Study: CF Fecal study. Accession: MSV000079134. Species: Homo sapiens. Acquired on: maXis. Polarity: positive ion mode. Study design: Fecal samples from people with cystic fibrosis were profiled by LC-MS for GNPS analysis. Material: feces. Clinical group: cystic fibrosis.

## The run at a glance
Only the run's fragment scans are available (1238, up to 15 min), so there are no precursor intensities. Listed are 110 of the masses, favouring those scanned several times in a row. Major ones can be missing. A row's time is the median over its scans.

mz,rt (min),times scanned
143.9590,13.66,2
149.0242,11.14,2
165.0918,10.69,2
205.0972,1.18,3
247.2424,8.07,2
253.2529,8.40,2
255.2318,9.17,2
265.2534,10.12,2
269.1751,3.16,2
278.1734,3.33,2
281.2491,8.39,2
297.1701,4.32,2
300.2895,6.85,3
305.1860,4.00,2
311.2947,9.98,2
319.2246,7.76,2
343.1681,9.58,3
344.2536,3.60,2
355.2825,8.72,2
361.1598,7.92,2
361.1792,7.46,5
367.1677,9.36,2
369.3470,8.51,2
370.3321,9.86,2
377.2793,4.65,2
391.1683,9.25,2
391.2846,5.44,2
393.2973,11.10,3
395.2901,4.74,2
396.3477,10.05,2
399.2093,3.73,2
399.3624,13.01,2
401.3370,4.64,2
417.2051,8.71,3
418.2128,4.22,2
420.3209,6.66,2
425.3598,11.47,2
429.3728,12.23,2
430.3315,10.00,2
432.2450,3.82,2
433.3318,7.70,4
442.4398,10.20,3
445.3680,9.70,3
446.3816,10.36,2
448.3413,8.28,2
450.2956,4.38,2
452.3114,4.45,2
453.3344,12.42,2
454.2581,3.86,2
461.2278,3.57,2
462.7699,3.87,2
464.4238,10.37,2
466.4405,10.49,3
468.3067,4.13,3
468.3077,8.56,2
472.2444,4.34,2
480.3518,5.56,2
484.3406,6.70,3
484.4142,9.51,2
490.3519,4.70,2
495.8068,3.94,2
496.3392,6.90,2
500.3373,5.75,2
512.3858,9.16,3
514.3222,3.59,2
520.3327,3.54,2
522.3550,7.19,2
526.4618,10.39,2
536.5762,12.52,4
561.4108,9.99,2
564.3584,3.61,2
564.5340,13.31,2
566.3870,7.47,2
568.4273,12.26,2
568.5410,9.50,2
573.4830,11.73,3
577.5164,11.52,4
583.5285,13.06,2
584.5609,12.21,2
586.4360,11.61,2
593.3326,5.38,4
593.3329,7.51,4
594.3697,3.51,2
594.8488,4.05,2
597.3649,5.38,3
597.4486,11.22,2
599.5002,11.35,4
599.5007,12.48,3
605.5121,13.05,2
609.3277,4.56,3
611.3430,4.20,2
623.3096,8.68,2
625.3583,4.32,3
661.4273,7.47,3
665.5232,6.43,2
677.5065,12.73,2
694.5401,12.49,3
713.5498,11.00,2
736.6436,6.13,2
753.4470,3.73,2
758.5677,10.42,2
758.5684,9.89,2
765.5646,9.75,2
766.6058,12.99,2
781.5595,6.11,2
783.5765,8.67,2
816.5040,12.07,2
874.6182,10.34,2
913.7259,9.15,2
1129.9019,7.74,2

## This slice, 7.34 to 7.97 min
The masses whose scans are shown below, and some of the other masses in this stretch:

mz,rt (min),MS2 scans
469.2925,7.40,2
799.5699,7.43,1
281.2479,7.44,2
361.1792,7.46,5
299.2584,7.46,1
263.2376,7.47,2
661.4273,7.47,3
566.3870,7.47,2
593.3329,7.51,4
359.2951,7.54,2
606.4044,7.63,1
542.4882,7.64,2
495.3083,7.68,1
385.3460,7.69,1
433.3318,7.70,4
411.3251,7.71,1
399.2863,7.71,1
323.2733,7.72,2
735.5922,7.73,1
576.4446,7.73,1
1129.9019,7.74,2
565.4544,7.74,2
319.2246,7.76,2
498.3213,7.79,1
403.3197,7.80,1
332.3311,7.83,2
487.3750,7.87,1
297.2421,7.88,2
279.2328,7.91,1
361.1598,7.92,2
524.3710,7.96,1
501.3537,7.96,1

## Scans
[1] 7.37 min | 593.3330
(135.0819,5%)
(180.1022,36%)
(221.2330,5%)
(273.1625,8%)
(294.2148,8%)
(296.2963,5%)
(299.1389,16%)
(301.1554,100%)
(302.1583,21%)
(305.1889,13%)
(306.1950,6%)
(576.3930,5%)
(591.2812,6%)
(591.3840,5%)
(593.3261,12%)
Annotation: Likely formula C33H44N4O6 ([M+H]+, ion C33H45N4O6+). (p = 0.96).
Ranked candidates for C33H44N4O6 [M+H]+:
Urobilinogen, CCC1=C(C)C(Cc2[nH]c(Cc3[nH]c(CC4NC(=O)C(C)=C4CC)c(C)c3CCC(=O)O)c(CCC(=O)O)c2C)NC1=O: 0.45
not listed: 0.55
Fragment ions:
593.3261: precursor
306.1950: C20H24N3+
305.1889: C22H25O+
301.1554: C17H21N2O3+
299.1389: C17H19N2O3+
296.2963: C19H38NO+
273.1625: C21H21+
180.1022: C10H14NO2+

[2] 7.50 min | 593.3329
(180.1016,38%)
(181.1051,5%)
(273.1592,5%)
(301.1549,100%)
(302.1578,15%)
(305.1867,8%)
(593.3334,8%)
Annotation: Composition C33H45N4O6+; not identified further. (p = 1.00). Likely class: Tetrapyrroles and derivatives.
Fragment ions:
593.3334: precursor
305.1867: C17H25N2O3+
301.1549: C17H21N2O3+
273.1592: C16H21N2O2+
180.1016: C10H14NO2+

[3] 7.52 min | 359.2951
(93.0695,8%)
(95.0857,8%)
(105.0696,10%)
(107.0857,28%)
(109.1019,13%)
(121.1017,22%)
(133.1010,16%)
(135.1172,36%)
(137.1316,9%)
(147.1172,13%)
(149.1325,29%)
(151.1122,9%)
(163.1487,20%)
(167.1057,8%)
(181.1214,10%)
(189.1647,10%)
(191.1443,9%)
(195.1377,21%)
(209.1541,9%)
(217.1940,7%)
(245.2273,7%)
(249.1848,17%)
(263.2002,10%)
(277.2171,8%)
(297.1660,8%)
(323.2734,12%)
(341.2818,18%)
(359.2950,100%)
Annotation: Composition C24H39O2+; not identified further. (p = 1.00). Likely class: Steroids and steroid derivatives.
Fragment ions:
359.2950: precursor
341.2818: C24H37O+ (H2O lost)
323.2734: C24H35+ (2 H2O lost)
277.2171: C18H29O2+ (C6H10 lost)
263.2002: C17H27O2+ (C7H12 lost)
249.1848: C16H25O2+
245.2273: C18H29+
217.1940: C16H25+
209.1541: C13H21O2+
195.1377: C12H19O2+
189.1647: C14H21+
181.1214: C11H17O2+
167.1057: C10H15O2+
163.1487: C12H19+
151.1122: C10H15O+
149.1325: C11H17+
147.1172: C11H15+
137.1316: C10H17+
135.1172: C10H15+
133.1010: C10H13+
121.1017: C9H13+
109.1019: C8H13+
107.0857: C8H11+
105.0696: C8H9+
95.0857: C7H11+
93.0695: C7H9+

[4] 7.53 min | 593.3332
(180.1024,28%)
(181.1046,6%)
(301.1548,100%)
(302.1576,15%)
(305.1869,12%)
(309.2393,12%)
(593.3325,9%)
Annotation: Likely formula C33H44N4O6 ([M+H]+, ion C33H45N4O6+). (p = 0.97).
Ranked candidates for C33H44N4O6 [M+H]+:
Urobilinogen, CCC1=C(C)C(Cc2[nH]c(Cc3[nH]c(CC4NC(=O)C(C)=C4CC)c(C)c3CCC(=O)O)c(CCC(=O)O)c2C)NC1=O: 0.45
not listed: 0.55
Fragment ions:
593.3325: precursor
309.2393: C14H33N2O5+
305.1869: C17H25N2O3+
301.1548: C17H21N2O3+
180.1024: C10H14NO2+

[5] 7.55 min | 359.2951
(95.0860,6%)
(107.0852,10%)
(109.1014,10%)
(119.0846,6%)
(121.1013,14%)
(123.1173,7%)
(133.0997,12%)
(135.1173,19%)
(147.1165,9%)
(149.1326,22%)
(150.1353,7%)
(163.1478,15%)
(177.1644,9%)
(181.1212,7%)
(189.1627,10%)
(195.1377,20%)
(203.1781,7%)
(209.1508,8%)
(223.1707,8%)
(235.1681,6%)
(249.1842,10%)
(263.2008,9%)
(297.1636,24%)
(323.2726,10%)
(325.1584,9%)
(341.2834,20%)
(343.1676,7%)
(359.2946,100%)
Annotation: [M+H-H2O]+ of C24H40O3; best candidate, uncertain: Lithocholic acid, CC(CCC(=O)O)C1CCC2C3CCC4CC(O)CCC4(C)C3CCC12C. (p = 0.51).
Ranked candidates for C24H40O3 [M+H-H2O]+:
Lithocholic acid, CC(CCC(=O)O)C1CCC2C3CCC4CC(O)CCC4(C)C3CCC12C: 0.51
CC(CCC(=O)O)C1CCC2C3CCC4(O)CCCCC4(C)C3CCC12C: 0.04
CC(CCC(=O)O)C1CCC2C3CCC4CCCC(O)C4(C)C3CCC12C: 0.04
not listed: 0.41
Fragment ions:
359.2946: precursor
341.2834: C24H37O+ (H2O lost)
323.2726: C24H35+ (2 H2O lost)
263.2008: C17H27O2+ (C7H12 lost)
249.1842: C16H25O2+
235.1681: C15H23O2+
203.1781: C15H23+
195.1377: C12H19O2+
189.1627: C14H21+
181.1212: C11H17O2+
177.1644: C13H21+
163.1478: C12H19+
149.1326: C11H17+
147.1165: C11H15+
135.1173: C10H15+
123.1173: C9H15+
121.1013: C9H13+
119.0846: C9H11+
109.1014: C8H13+
107.0852: C8H11+
95.0860: C7H11+

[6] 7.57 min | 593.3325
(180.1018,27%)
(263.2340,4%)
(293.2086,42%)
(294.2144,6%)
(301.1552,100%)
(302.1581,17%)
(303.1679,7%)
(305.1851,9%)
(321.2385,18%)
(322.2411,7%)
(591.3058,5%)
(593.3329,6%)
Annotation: Likely formula C33H44N4O6 ([M+H]+, ion C33H45N4O6+). (p = 0.91).
Ranked candidates for C33H44N4O6 [M+H]+:
Urobilinogen, CCC1=C(C)C(Cc2[nH]c(Cc3[nH]c(CC4NC(=O)C(C)=C4CC)c(C)c3CCC(=O)O)c(CCC(=O)O)c2C)NC1=O: 0.45
not listed: 0.55
Fragment ions:
593.3329: precursor
321.2385: C15H33N2O5+
305.1851: C17H25N2O3+
301.1552: C17H21N2O3+
293.2086: C13H29N2O5+
263.2340: C13H31N2O3+
180.1018: C10H14NO2+

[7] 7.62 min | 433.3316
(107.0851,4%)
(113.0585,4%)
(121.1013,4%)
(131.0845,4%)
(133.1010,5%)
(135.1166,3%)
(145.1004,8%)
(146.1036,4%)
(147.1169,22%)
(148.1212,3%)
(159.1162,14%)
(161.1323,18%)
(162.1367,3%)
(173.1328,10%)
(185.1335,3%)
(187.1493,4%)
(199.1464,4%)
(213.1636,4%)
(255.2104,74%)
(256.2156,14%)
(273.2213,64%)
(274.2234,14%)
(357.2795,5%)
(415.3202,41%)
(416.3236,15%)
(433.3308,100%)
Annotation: Composition C27H45O4+; not identified further. (p = 1.00).
Fragment ions:
433.3308: precursor
415.3202: C27H43O3+ (H2O lost)
357.2795: C24H37O2+ (C3H8O2 lost)
273.2213: C19H29O+
255.2104: C19H27+
213.1636: C16H21+
173.1328: C13H17+
161.1323: C12H17+
159.1162: C12H15+
147.1169: C11H15+
145.1004: C11H13+
135.1166: C10H15+
133.1010: C10H13+
131.0845: C10H11+
121.1013: C9H13+
107.0851: C8H11+

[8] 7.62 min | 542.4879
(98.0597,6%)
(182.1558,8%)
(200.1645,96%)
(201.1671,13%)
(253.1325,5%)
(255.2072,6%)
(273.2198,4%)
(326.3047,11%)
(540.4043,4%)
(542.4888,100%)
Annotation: Tentative composition C31H64N3O4+. (p = 0.58).
Fragment ions:
542.4888: precursor
326.3047: C20H40NO2+
255.2072: C14H27N2O2+
200.1645: C11H22NO2+
98.0597: C5H8NO+

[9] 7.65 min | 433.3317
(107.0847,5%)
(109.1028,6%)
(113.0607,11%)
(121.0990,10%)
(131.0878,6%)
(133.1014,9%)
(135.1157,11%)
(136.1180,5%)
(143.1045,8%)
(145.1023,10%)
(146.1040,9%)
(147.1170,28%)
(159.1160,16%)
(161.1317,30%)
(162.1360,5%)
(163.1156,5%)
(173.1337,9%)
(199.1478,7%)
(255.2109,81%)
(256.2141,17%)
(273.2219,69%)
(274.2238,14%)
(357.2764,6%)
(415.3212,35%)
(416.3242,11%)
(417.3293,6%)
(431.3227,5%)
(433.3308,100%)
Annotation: Likely formula C27H44O4 ([M+H]+, ion C27H45O4+). (p = 0.96).
Fragment ions:
433.3308: precursor
415.3212: C27H43O3+ (H2O lost)
357.2764: C24H37O2+ (C3H8O2 lost)
273.2219: C19H29O+
255.2109: C19H27+
199.1478: C15H19+
161.1317: C12H17+
159.1160: C12H15+
147.1170: C11H15+
133.1014: C10H13+
107.0847: C8H11+

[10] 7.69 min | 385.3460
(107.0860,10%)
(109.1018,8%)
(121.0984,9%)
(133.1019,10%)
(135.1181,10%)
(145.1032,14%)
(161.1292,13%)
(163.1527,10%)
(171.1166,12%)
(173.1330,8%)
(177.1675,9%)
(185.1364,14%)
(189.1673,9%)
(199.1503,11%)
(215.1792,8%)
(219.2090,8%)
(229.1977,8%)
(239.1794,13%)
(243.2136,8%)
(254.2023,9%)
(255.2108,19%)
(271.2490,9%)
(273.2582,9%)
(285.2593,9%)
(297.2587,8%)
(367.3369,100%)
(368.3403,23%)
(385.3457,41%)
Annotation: Composition C27H45O+; not identified further. (p = 1.00). Likely class: Steroids and steroid derivatives.
Ranked candidates for C27H44O [M+H]+:
CC1=CCC(O)CC1=CC=C1CCCC2(C)C1CCC2C(C)CCCC(C)C: 0.07
Vitamin D3, C=C1CCC(O)CC1=CC=C1CCCC2(C)C1CCC2C(C)CCCC(C)C: 0.06
not listed: 0.87
Fragment ions:
385.3457: precursor
367.3369: C27H43+ (H2O lost)
297.2587: C22H33+ (C5H12O lost)
273.2582: C20H33+
255.2108: C19H27+
215.1792: C16H23+
173.1330: C13H17+
171.1166: C13H15+
133.1019: C10H13+
109.1018: C8H13+
107.0860: C8H11+

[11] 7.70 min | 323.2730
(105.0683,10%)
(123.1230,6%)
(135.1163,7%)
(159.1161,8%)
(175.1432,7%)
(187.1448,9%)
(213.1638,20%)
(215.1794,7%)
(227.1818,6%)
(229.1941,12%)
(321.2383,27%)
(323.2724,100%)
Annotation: Composition C24H35+; not identified further. This ion alone may not settle the call.

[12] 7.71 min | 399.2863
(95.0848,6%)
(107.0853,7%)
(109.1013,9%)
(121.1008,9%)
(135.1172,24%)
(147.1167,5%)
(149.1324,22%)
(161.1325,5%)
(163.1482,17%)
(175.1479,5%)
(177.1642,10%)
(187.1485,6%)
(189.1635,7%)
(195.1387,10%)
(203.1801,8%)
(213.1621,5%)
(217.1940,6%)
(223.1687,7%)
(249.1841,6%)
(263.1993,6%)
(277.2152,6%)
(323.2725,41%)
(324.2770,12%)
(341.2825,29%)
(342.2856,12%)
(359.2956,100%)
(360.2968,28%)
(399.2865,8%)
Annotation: Tentative: Lithocholic acid (C24H40O3, [M+Na]+), O=C(O)CCC(C)C1CCC2C3CCC4CC(O)CCC4(C)C3CCC12C, or a close isomer.
Fragment ions:
399.2865: precursor
359.2956: C24H39O2+ (HNaO lost)
249.1841: C16H25O2+
217.1940: C16H25+
203.1801: C15H23+
195.1387: C12H19O2+
189.1635: C14H21+
187.1485: C14H19+
177.1642: C13H21+
175.1479: C13H19+
163.1482: C12H19+
161.1325: C12H17+
149.1324: C11H17+
147.1167: C11H15+
135.1172: C10H15+
121.1008: C9H13+
109.1013: C8H13+
107.0853: C8H11+
95.0848: C7H11+

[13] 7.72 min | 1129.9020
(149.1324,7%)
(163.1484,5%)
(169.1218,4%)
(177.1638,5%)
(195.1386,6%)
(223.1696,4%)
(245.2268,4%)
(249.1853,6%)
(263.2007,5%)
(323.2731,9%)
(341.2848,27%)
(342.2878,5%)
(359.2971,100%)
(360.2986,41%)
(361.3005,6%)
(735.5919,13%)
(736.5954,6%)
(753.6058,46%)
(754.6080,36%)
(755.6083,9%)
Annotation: Small ions: 163.1484 C12H19+, 149.1324 C11H17+. Formula: undetermined. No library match.

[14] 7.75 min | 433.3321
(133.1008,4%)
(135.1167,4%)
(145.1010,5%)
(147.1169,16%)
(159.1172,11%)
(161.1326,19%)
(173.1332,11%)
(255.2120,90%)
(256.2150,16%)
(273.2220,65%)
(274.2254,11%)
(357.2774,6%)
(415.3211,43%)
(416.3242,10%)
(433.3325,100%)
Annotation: Composition C27H45O4+; not identified further. (p = 1.00).
Fragment ions:
433.3325: precursor
415.3211: C27H43O3+ (H2O lost)
357.2774: C24H37O2+ (C3H8O2 lost)
273.2220: C19H29O+
255.2120: C19H27+
173.1332: C13H17+
161.1326: C12H17+
159.1172: C12H15+
147.1169: C11H15+
145.1010: C11H13+
135.1167: C10H15+
133.1008: C10H13+

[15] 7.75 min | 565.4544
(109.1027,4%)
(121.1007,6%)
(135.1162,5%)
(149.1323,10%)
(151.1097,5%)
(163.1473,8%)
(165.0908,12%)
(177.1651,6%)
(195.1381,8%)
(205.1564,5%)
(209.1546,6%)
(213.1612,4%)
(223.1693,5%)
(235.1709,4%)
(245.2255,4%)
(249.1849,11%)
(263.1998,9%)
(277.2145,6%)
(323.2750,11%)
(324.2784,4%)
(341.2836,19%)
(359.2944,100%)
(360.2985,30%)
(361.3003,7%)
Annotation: Small ions: 163.1473 C12H19+, 149.1323 C11H17+, 135.1162 C10H15+, 121.1007 C9H13+. Formula: undetermined. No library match.

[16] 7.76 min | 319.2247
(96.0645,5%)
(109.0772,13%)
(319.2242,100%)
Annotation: Composition C18H32NaO3+; not identified further. This ion alone may not settle the call.

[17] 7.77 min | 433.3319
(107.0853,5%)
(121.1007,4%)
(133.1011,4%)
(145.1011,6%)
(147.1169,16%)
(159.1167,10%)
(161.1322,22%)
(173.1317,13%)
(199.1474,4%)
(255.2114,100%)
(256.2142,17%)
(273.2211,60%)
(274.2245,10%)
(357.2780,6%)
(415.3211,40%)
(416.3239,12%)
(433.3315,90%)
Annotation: Composition C27H45O4+; not identified further. (p = 1.00).
Fragment ions:
433.3315: precursor
415.3211: C27H43O3+ (H2O lost)
357.2780: C24H37O2+ (C3H8O2 lost)
273.2211: C19H29O+
255.2114: C19H27+
199.1474: C15H19+
173.1317: C13H17+
161.1322: C12H17+
159.1167: C12H15+
147.1169: C11H15+
145.1011: C11H13+
133.1011: C10H13+
121.1007: C9H13+
107.0853: C8H11+

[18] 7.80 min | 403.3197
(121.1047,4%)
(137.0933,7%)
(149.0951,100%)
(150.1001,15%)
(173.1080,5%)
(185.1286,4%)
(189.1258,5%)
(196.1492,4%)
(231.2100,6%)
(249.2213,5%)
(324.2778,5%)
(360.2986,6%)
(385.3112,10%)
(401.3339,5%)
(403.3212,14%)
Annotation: Formula candidates: C26H43O3+, score 0.93. Assuming C26H43O3+: fragment formulas: 385.3112 C26H41O2+, 249.2213 C17H29O+, 231.2100 C17H27+, 149.0951 C10H13O+. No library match.

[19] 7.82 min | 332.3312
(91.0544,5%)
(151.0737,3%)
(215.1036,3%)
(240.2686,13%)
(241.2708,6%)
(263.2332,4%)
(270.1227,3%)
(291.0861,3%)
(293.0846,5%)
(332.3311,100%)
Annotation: Composition C23H42N+; not identified further. This scan alone may not settle the call.

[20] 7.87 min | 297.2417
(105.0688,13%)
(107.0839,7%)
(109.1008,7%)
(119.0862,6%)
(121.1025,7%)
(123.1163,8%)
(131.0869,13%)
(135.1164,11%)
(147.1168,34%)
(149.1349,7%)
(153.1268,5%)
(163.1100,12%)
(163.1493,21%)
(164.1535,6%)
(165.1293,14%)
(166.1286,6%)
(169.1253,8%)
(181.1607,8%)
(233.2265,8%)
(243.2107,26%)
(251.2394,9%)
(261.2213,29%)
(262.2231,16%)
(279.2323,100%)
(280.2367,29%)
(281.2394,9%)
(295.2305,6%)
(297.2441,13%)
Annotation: Likely formula C18H32O3 ([M+H]+, ion C18H33O3+). This scan alone may not settle the call. (p = 0.83).
Fragment ions:
297.2441: precursor
279.2323: C18H31O2+ (H2O lost)
261.2213: C18H29O+ (2 H2O lost)
243.2107: C18H27+ (3 H2O lost)
233.2265: C17H29+ (CH2O2 + H2O lost)
153.1268: C10H17O+
147.1168: C11H15+
135.1164: C10H15+
123.1163: C9H15+
119.0862: C9H11+
109.1008: C8H13+
105.0688: C8H9+

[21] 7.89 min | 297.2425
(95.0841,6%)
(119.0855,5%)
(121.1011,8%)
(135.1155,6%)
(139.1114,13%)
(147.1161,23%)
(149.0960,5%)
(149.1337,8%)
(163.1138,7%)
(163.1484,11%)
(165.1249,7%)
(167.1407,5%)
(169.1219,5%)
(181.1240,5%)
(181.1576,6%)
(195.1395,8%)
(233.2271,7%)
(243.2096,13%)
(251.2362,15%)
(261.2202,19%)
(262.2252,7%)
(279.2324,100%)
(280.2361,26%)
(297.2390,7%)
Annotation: Likely formula C18H32O3 ([M+H]+, ion C18H33O3+). (p = 0.85).
Fragment ions:
297.2390: precursor
279.2324: C18H31O2+ (H2O lost)
261.2202: C18H29O+ (2 H2O lost)
251.2362: C17H31O+ (CH2O2 lost)
243.2096: C18H27+ (3 H2O lost)
233.2271: C17H29+ (CH2O2 + H2O lost)
181.1576: C12H21O+
169.1219: C10H17O2+
163.1484: C12H19+
149.0960: C10H13O+
147.1161: C11H15+
139.1114: C9H15O+
121.1011: C9H13+
119.0855: C9H11+

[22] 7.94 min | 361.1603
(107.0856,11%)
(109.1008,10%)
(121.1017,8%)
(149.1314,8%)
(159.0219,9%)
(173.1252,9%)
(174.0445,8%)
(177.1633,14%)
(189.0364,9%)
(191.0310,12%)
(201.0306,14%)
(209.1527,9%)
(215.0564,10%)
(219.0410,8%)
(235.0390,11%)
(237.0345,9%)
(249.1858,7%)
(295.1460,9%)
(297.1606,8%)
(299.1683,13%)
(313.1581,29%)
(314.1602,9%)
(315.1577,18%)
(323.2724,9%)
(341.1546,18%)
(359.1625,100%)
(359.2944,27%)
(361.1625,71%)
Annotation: Losses from the precursor: HF to 341.1546, CH4S to 313.1581. Small ions: 121.1017 C9H13+, 109.1008 C8H13+, 107.0856 C8H11+. Formula: undetermined. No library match.

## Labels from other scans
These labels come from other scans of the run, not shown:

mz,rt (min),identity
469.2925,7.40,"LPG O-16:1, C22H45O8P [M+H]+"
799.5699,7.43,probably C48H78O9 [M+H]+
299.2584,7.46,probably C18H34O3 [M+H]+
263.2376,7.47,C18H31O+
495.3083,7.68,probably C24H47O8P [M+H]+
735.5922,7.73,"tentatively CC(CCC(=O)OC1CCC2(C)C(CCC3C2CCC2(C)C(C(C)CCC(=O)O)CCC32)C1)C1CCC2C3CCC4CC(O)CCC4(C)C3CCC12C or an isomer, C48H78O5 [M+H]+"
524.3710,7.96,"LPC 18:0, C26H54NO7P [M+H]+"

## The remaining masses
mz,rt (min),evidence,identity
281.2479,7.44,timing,probably [M+H-H2O]+ of the molecule that gives 299.2584 (C18H34O3)
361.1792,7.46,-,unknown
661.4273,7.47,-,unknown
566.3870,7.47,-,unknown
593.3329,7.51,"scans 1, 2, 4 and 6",probably C33H44N4O6 [M+H]+
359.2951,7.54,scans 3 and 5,"tentatively Lithocholic acid, C24H40O3 [M+H-H2O]+"
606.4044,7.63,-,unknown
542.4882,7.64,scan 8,tentatively C31H64N3O4+
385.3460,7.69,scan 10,C27H45O+
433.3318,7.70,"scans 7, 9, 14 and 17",probably C27H44O4 [M+H]+
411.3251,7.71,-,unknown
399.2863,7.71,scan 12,"tentatively Lithocholic acid or an isomer, C24H40O3 [M+Na]+"
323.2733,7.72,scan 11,probably C24H35+
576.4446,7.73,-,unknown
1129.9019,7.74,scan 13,unknown
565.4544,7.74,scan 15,unknown
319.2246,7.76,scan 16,probably C18H32NaO3+
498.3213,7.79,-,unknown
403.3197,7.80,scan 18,unknown
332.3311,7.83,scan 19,probably C23H42N+
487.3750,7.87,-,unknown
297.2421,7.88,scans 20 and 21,probably C18H32O3 [M+H]+
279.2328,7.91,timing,probably [M+H-H2O]+ of the molecule that gives 297.2421 (C18H32O3)
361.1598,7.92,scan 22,unknown
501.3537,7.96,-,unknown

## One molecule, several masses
- At 7.46 min, 2 masses probably come from one molecule, C18H34O3: 299.2584 [M+H]+ and 281.2479 [M+H-H2O]+.
- At 7.88 min, 2 masses probably come from one molecule, C18H32O3: 297.2421 [M+H]+ and 279.2328 [M+H-H2O]+.